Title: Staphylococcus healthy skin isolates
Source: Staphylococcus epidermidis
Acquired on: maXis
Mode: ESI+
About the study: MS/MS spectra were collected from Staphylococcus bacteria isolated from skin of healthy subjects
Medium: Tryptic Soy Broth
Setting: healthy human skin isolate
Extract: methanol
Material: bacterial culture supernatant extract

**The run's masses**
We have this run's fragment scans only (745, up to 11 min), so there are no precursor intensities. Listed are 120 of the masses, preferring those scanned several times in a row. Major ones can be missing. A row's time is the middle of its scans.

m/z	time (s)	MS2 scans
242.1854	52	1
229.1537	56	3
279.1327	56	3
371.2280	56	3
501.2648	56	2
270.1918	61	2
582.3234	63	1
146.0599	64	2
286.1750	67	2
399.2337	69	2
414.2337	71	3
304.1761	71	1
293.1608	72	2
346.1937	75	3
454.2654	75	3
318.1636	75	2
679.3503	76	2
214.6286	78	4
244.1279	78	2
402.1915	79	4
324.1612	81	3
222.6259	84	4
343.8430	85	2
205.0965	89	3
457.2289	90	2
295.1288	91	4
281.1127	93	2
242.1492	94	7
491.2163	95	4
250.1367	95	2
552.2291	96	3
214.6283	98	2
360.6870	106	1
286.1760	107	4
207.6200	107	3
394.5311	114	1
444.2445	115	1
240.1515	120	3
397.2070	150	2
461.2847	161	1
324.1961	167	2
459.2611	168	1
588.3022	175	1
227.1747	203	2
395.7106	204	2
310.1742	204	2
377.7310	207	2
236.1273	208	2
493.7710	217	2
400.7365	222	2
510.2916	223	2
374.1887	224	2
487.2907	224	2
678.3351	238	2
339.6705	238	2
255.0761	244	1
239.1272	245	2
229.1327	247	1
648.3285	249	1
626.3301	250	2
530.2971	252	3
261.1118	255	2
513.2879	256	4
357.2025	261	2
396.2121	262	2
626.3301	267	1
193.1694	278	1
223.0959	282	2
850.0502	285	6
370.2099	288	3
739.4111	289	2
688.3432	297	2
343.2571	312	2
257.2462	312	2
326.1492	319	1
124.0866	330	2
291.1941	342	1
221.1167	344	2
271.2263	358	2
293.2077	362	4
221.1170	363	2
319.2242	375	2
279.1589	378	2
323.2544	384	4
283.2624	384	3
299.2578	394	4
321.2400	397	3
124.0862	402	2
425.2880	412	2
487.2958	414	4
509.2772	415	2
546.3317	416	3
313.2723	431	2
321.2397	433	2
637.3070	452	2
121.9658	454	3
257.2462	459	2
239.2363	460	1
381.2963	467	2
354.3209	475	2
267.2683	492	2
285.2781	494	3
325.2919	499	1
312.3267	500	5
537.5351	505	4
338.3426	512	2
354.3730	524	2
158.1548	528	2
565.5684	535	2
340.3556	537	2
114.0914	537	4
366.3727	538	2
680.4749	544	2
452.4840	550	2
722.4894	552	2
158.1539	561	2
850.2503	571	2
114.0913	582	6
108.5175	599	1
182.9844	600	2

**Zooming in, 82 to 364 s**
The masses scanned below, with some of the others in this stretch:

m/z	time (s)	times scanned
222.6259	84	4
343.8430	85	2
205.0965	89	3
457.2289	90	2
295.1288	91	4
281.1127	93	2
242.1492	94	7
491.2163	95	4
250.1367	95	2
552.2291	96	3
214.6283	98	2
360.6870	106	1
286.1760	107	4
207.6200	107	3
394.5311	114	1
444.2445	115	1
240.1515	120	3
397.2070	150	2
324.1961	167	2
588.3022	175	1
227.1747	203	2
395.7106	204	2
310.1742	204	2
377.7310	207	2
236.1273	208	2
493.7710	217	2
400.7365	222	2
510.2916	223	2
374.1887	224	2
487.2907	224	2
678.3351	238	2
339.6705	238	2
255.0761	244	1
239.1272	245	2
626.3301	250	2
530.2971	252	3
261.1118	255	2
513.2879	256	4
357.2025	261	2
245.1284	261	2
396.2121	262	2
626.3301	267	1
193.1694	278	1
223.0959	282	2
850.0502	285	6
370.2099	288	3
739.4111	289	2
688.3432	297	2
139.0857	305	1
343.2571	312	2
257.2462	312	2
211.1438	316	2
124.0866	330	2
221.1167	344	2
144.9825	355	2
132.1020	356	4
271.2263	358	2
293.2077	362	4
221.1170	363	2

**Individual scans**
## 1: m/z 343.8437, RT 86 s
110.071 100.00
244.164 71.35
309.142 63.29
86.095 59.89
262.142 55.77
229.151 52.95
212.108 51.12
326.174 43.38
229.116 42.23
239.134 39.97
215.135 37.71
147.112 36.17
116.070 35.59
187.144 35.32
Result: Small ions: 116.070 C5H10NO2+, 86.095 C5H12N+. Commonly read as 86.095 (leucine or isoleucine immonium), though other structures fit.

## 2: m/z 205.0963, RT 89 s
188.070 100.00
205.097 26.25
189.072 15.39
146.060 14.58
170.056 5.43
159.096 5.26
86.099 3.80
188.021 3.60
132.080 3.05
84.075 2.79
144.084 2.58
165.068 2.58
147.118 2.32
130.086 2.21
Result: [M+H]+ of C11H12N2O2, probably Tryptophan, NC(Cc1c[nH]c2ccccc12)C(=O)O. Estimated probability 0.81.
Chance of each structure for C11H12N2O2 [M+H]+: Tryptophan, NC(Cc1c[nH]c2ccccc12)C(=O)O (81%) | none of these (19%)
Peaks: m/z 146.060 C9H8NO+ (C2H5NO lost) | m/z 188.070 C11H10NO2+ (NH3 lost) | m/z 205.097 C11H13N2O2+ precursor

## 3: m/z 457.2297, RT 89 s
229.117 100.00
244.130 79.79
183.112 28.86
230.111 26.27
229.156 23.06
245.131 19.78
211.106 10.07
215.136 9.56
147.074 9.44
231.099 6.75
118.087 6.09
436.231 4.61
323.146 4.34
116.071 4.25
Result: Tentative composition C20H33N4O8+. This ion alone may not settle the call. Estimated probability 0.73.
Peaks: m/z 116.071 C5H10NO2+ | m/z 118.087 C5H12NO2+ | m/z 183.112 C9H15N2O2+ | m/z 229.117 C10H17N2O4+ | m/z 230.111 C9H16N3O4+

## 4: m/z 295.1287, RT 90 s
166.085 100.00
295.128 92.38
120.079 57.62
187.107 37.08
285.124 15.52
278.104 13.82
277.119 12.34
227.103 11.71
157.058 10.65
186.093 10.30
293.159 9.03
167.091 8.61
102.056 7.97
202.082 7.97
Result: [M+H]+ of C14H18N2O5, probably Glutamylphenylalanine, NC(CCC(=O)NC(Cc1ccccc1)C(=O)O)C(=O)O. Estimated probability 0.78.
Chance of each structure for C14H18N2O5 [M+H]+: Glutamylphenylalanine, NC(CCC(=O)NC(Cc1ccccc1)C(=O)O)C(=O)O (78%) | 4-amino-4-[(1-carboxy-2-phenylethyl)carbamoyl]butanoic acid, NC(CCC(=O)O)C(=O)NC(Cc1ccccc1)C(=O)O (4%) | none of these (18%)
Peaks: m/z 102.056 C4H8NO2+ | m/z 120.079 C8H10N+ phenylalanine immonium | m/z 166.085 C9H12NO2+ | m/z 186.093 C12H12NO+ | m/z 187.107 C8H15N2O3+ | m/z 227.103 C10H15N2O4+ (C4H4O lost) | m/z 277.119 C14H17N2O4+ (H2O lost) | m/z 278.104 C14H16NO5+ (NH3 lost) | m/z 295.128 C14H19N2O5+ precursor

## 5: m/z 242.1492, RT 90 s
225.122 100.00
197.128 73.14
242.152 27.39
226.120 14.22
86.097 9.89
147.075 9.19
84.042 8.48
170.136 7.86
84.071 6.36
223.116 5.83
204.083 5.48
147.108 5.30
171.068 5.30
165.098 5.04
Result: Likely formula C11H19N3O3 ([M+H]+, ion C11H20N3O3+). Estimated probability 0.74.
Peaks: m/z 86.097 C5H12N+ | m/z 147.075 C5H11N2O3+ (C6H9N lost) | m/z 197.128 C10H17N2O2+ (CH3NO lost) | m/z 225.122 C11H17N2O3+ (NH3 lost) | m/z 226.120 C10H16N3O3+ (CH4 lost) | m/z 242.152 C11H20N3O3+ precursor

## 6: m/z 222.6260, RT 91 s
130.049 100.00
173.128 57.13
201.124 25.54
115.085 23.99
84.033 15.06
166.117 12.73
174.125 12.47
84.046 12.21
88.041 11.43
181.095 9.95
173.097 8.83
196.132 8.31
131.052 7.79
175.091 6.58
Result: Not annotated.

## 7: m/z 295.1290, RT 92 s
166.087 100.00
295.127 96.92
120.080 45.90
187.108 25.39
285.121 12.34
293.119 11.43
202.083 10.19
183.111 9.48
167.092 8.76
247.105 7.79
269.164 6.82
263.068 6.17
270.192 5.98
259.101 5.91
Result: Likely formula C14H18N2O5 ([M+H]+, ion C14H19N2O5+). Estimated probability 0.86. Likely class: Carboxylic acids and derivatives.
Chance of each structure for C14H18N2O5 [M+H]+: Glutamylphenylalanine, NC(CCC(=O)NC(Cc1ccccc1)C(=O)O)C(=O)O (26%) | 4-amino-4-[(1-carboxy-2-phenylethyl)carbamoyl]butanoic acid, NC(CCC(=O)O)C(=O)NC(Cc1ccccc1)C(=O)O (3%) | none of these (71%)
Peaks: m/z 120.080 C8H10N+ | m/z 166.087 C9H12NO2+ | m/z 183.111 C9H15N2O2+ | m/z 187.108 C8H15N2O3+ | m/z 247.105 C13H15N2O3+ (CH4O2 lost) | m/z 295.127 C14H19N2O5+ precursor

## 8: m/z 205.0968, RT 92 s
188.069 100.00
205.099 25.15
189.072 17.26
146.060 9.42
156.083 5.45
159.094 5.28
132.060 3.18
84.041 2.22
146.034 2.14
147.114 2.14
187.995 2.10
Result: [M+H]+ of C11H12N2O2, probably Tryptophan, NC(Cc1c[nH]c2ccccc12)C(=O)O. This scan alone may not settle the call. Estimated probability 0.72.
Chance of each structure for C11H12N2O2 [M+H]+: Tryptophan, NC(Cc1c[nH]c2ccccc12)C(=O)O (72%) | none of these (28%)
Peaks: m/z 146.060 C9H8NO+ (C2H5NO lost) | m/z 188.069 C11H10NO2+ (NH3 lost) | m/z 205.099 C11H13N2O2+ precursor

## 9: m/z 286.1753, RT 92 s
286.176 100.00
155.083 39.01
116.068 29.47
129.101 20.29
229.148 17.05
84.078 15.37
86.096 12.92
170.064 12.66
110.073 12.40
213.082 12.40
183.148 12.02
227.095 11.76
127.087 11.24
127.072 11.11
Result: Likely formula C13H23N3O4 ([M+H]+, ion C13H24N3O4+). This scan alone may not settle the call. Estimated probability 0.74.
Chance of each structure for C13H23N3O4 [M+H]+: CC(C)CC(N)C(=O)NCC(=O)N1CCCC1C(=O)O (31%) | Ile-Gly-Pro, CCC(C)C(N)C(=O)NCC(=O)N1CCCC1C(=O)O (20%) | none of these (49%)
Peaks: m/z 86.096 C5H12N+ | m/z 127.087 C6H11N2O+ | m/z 129.101 C6H13N2O+ | m/z 155.083 C7H11N2O2+ | m/z 183.148 C10H19N2O+ | m/z 286.176 C13H24N3O4+ precursor

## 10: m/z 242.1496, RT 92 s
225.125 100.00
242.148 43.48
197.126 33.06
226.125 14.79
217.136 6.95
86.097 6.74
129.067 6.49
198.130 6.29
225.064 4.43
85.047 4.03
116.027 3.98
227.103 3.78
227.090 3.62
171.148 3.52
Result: Tentative composition C11H20N3O3+. This scan alone may not settle the call. Estimated probability 0.84.
Peaks: m/z 86.097 C5H12N+ | m/z 129.067 C5H9N2O2+ | m/z 225.125 C11H17N2O3+ (NH3 lost) | m/z 242.148 C11H20N3O3+ precursor

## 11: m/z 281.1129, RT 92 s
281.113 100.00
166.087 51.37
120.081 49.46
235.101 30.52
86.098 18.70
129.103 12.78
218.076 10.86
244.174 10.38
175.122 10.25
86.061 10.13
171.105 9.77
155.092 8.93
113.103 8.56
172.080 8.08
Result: [M+H]+ of C13H16N2O5; a weak lead is Asp-Phe, NC(CC(=O)O)C(=O)NC(Cc1ccccc1)C(=O)O or something close to it. Estimated probability 0.69.
Chance of each structure for C13H16N2O5 [M+H]+: Asp-Phe, NC(CC(=O)O)C(=O)NC(Cc1ccccc1)C(=O)O (35%) | H-phe-asp-oh, NC(Cc1ccccc1)C(=O)NC(CC(=O)O)C(=O)O (11%) | beta-aspartyl-phenylalanine, NC(CC(=O)NC(Cc1ccccc1)C(=O)O)C(=O)O (11%) | none of these (43%)
Peaks: m/z 86.061 C4H8NO+ | m/z 86.098 C5H12N+ | m/z 120.081 C8H10N+ | m/z 129.103 C6H13N2O+ | m/z 166.087 C9H12NO2+ | m/z 175.122 C11H15N2+ | m/z 281.113 C13H17N2O5+ precursor

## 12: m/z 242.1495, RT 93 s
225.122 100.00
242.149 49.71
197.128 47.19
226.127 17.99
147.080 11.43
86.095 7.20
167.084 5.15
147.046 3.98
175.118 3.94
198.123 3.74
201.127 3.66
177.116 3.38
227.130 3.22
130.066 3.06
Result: [M+H]+ of C11H19N3O3; a weak lead is CC(C)CC1NC(=O)C(CCC(N)=O)NC1=O or something close to it. Estimated probability 0.69. Likely class: Carboxylic acids and derivatives.
Peaks: m/z 86.095 C5H12N+ | m/z 147.080 C10H11O+ | m/z 197.128 C10H17N2O2+ (CH3NO lost) | m/z 225.122 C11H17N2O3+ (NH3 lost) | m/z 242.149 C11H20N3O3+ precursor

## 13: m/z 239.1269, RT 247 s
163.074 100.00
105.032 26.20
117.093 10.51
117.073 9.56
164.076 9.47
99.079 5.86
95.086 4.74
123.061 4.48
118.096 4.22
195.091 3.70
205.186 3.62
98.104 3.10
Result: Likely formula C13H18O4 ([M+H]+, ion C13H19O4+). Estimated probability 0.93. Likely class: Benzene and substituted derivatives. This scan alone may not settle the call.
Chance of each structure for C13H18O4 [M+H]+: 1-(2-hydroxypropoxy)propan-2-yl benzoate, CC(O)COCC(C)OC(=O)c1ccccc1 (17%) | 1-(1-hydroxypropan-2-yloxy)propan-2-yl benzoate, CC(CO)OCC(C)OC(=O)c1ccccc1 (8%) | 2-(2-hydroxypropoxy)propyl benzoate, CC(O)COC(C)COC(=O)c1ccccc1 (8%) | 3-(3-hydroxypropoxy)propyl benzoate, O=C(OCCCOCCCO)c1ccccc1 (5%) | 2-(1-hydroxypropan-2-yloxy)propyl benzoate, CC(CO)OC(C)COC(=O)c1ccccc1 (4%) | none of these (58%)
Peaks: m/z 95.086 C7H11+ | m/z 99.079 C6H11O+ | m/z 105.032 C7H5O+ | m/z 163.074 C10H11O2+ (C3H8O2 lost)

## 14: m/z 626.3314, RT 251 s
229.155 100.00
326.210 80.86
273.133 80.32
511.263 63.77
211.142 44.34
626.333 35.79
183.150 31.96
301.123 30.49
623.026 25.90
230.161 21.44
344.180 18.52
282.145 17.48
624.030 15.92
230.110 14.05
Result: Likely formula C31H43N7O7 ([M+H]+, ion C31H44N7O7+). This scan alone may not settle the call. Estimated probability 0.81.
Peaks: m/z 183.150 C10H19N2O+ | m/z 229.155 C11H21N2O3+ | m/z 626.333 C31H44N7O7+ precursor

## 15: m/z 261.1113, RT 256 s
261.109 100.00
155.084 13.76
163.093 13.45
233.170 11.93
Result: Tentative composition C15H17O4+. This scan alone may not settle the call.

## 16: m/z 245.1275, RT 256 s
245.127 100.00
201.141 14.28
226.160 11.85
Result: Tentative composition C14H17N2O2+. This scan alone may not settle the call. Estimated probability 0.83.
Chance of each structure for C14H18N2O3 [M+H-H2O]+: Physovenine, CNC(=O)Oc1ccc2c(c1)C1(C)CCOC1N2C (27%) | none of these (73%)
Peaks: m/z 201.141 C13H17N2+ (CO2 lost) | m/z 245.127 C14H17N2O2+ precursor

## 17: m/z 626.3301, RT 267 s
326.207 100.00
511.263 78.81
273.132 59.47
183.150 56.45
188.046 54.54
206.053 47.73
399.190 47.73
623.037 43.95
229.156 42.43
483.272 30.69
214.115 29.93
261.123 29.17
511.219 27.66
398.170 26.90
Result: Likely formula C31H43N7O7 ([M+H]+, ion C31H44N7O7+). This scan alone may not settle the call. Estimated probability 0.86.
Peaks: m/z 183.150 C10H19N2O+ | m/z 188.046 C9H6N3O2+ | m/z 261.123 C14H17N2O3+ | m/z 511.219 C26H31N4O7+

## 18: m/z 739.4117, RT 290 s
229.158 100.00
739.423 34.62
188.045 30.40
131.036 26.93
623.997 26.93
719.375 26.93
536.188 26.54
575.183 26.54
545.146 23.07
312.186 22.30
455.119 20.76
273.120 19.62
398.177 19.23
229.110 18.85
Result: Likely formula C37H54N8O8 ([M+H]+, ion C37H55N8O8+). This scan alone may not settle the call. Estimated probability 0.78.
Peaks: m/z 188.045 C9H6N3O2+ | m/z 229.110 C12H13N4O+ | m/z 229.158 C16H21O+ | m/z 312.186 C10H26N5O6+ | m/z 455.119 C21H19N4O8+

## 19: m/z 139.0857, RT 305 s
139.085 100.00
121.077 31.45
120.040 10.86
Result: Likely formula C7H10N2O ([M+H]+, ion C7H11N2O+). This scan alone may not settle the call. Estimated probability 0.84.
Chance of each structure for C7H10N2O [M+H]+: (5-cyclopropyl-1H-imidazol-2-yl)methanol, OCc1ncc(C2CC2)[nH]1 (10%) | 6-methyl-6,7-dihydro-5H-pyrrolo[1,2-a]imidazol-7-ol, CC1Cn2ccnc2C1O (5%) | (2-cyclopropyl-1H-imidazol-5-yl)methanol, OCc1cnc(C2CC2)[nH]1 (5%) | none of these (80%)
Peaks: m/z 121.077 C7H9N2+ (H2O lost) | m/z 139.085 C7H11N2O+ precursor

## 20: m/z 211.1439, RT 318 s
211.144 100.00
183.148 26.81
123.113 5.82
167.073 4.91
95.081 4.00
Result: Likely formula C11H18N2O2 ([M+H]+, ion C11H19N2O2+). Estimated probability 0.78.
Chance of each structure for C11H18N2O2 [M+H]+: Cyclo(proline-leucine), CC(C)CC1NC(=O)C2CCCN2C1=O (30%) | none of these (70%)
Peaks: m/z 183.148 C10H19N2O+ (CO lost) | m/z 211.144 C11H19N2O2+ precursor

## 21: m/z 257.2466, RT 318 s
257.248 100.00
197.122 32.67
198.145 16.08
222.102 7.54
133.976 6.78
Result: Tentative composition C16H33O2+.

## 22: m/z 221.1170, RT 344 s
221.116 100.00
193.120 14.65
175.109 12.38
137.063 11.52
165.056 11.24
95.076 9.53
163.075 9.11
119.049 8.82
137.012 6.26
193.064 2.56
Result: Tentative composition C13H17O3+. Estimated probability 0.86.
Chance of each structure for C13H16O3 [M+H]+: 2,2,7,8-tetramethyl-3,4-dihydrochromene-5,6-dione, CC1=C(C)C2=C(CCC(C)(C)O2)C(=O)C1=O (14%) | CC1(C)CCc2cc(CC(=O)O)ccc2O1 (4%) | 7-methoxy-2,2-dimethyl-3,4-dihydrochromene-6-carbaldehyde, COc1cc2c(cc1C=O)CCC(C)(C)O2 (3%) | none of these (79%)
Peaks: m/z 119.049 C8H7O+ | m/z 163.075 C10H11O2+ (C3H6O lost) | m/z 165.056 C9H9O3+ (C4H8 lost) | m/z 193.120 C12H17O2+ (CO lost) | m/z 221.116 C13H17O3+ precursor

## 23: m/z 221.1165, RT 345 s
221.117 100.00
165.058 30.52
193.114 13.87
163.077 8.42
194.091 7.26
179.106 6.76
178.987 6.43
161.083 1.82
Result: Tentative composition C13H17O3+. This scan alone may not settle the call.

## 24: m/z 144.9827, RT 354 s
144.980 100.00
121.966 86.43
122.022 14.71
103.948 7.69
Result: Probably not a sample metabolite as such: chromium adduct ion, CrC2H7NO3+. This scan alone may not settle the call. Estimated probability 0.84.

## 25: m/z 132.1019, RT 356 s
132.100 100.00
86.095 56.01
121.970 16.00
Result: Likely formula C6H13NO2 ([M+H]+, ion C6H14NO2+). This scan alone may not settle the call. Estimated probability 0.88.
Chance of each structure for C6H13NO2 [M+H]+: Isoleucine, CCC(C)C(N)C(=O)O (27%) | Leucine, CC(C)CC(N)C(=O)O (5%) | none of these (68%)
Peaks: m/z 86.095 C5H12N+ (CH2O2 lost) | m/z 132.100 C6H14NO2+ precursor

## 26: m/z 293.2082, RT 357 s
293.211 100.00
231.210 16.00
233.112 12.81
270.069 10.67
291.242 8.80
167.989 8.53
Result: Tentative composition C18H29O3+. This scan alone may not settle the call.

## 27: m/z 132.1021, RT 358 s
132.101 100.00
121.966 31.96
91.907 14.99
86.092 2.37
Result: Tentative composition C6H14NO2+.

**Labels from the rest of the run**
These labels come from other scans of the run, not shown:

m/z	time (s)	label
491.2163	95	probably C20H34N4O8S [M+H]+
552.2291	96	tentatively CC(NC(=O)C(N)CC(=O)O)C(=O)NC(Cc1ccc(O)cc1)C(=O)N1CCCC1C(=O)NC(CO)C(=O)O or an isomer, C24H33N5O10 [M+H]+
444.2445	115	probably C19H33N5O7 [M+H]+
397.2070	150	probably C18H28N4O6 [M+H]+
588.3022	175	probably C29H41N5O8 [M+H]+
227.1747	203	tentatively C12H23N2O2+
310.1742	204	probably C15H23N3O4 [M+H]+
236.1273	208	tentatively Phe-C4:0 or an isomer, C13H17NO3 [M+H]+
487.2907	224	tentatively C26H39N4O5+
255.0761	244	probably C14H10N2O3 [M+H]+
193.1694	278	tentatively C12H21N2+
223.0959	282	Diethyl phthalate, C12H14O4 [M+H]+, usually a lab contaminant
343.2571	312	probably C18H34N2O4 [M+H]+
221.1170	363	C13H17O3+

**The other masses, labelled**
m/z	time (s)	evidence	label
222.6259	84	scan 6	no label
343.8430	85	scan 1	no label
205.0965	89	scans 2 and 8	likely Tryptophan, C11H12N2O2 [M+H]+
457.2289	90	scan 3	tentatively C20H33N4O8+
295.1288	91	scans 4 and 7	likely Glutamylphenylalanine, C14H18N2O5 [M+H]+
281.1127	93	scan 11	tentatively Asp-Phe or an isomer, C13H16N2O5 [M+H]+
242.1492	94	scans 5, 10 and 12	tentatively CC(C)CC1NC(=O)C(CCC(N)=O)NC1=O or an isomer, C11H19N3O3 [M+H]+
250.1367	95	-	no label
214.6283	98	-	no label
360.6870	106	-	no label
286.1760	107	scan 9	probably C13H23N3O4 [M+H]+
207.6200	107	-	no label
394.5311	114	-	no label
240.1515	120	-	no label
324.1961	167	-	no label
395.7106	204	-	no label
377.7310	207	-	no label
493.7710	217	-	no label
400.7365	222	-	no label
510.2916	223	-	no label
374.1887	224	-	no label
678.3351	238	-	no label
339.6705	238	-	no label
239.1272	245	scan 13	probably C13H18O4 [M+H]+
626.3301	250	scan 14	probably C31H43N7O7 [M+H]+
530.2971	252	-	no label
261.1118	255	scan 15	tentatively C15H17O4+
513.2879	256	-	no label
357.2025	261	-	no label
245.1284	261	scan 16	tentatively C14H17N2O2+
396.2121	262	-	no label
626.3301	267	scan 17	probably C31H43N7O7 [M+H]+
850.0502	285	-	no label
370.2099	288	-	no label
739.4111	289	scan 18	probably C37H54N8O8 [M+H]+
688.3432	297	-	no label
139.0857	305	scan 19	probably C7H10N2O [M+H]+
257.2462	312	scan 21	tentatively C16H33O2+
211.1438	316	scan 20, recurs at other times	probably C11H18N2O2 [M+H]+ (perhaps background, or a peak's tail)
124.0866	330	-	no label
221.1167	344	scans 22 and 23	tentatively C13H17O3+
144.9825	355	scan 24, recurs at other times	probably a chromium adduct ion (perhaps background, or a peak's tail)
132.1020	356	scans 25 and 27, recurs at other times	probably C6H13NO2 [M+H]+ (perhaps background, or a peak's tail)
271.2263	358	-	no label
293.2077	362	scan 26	tentatively C18H29O3+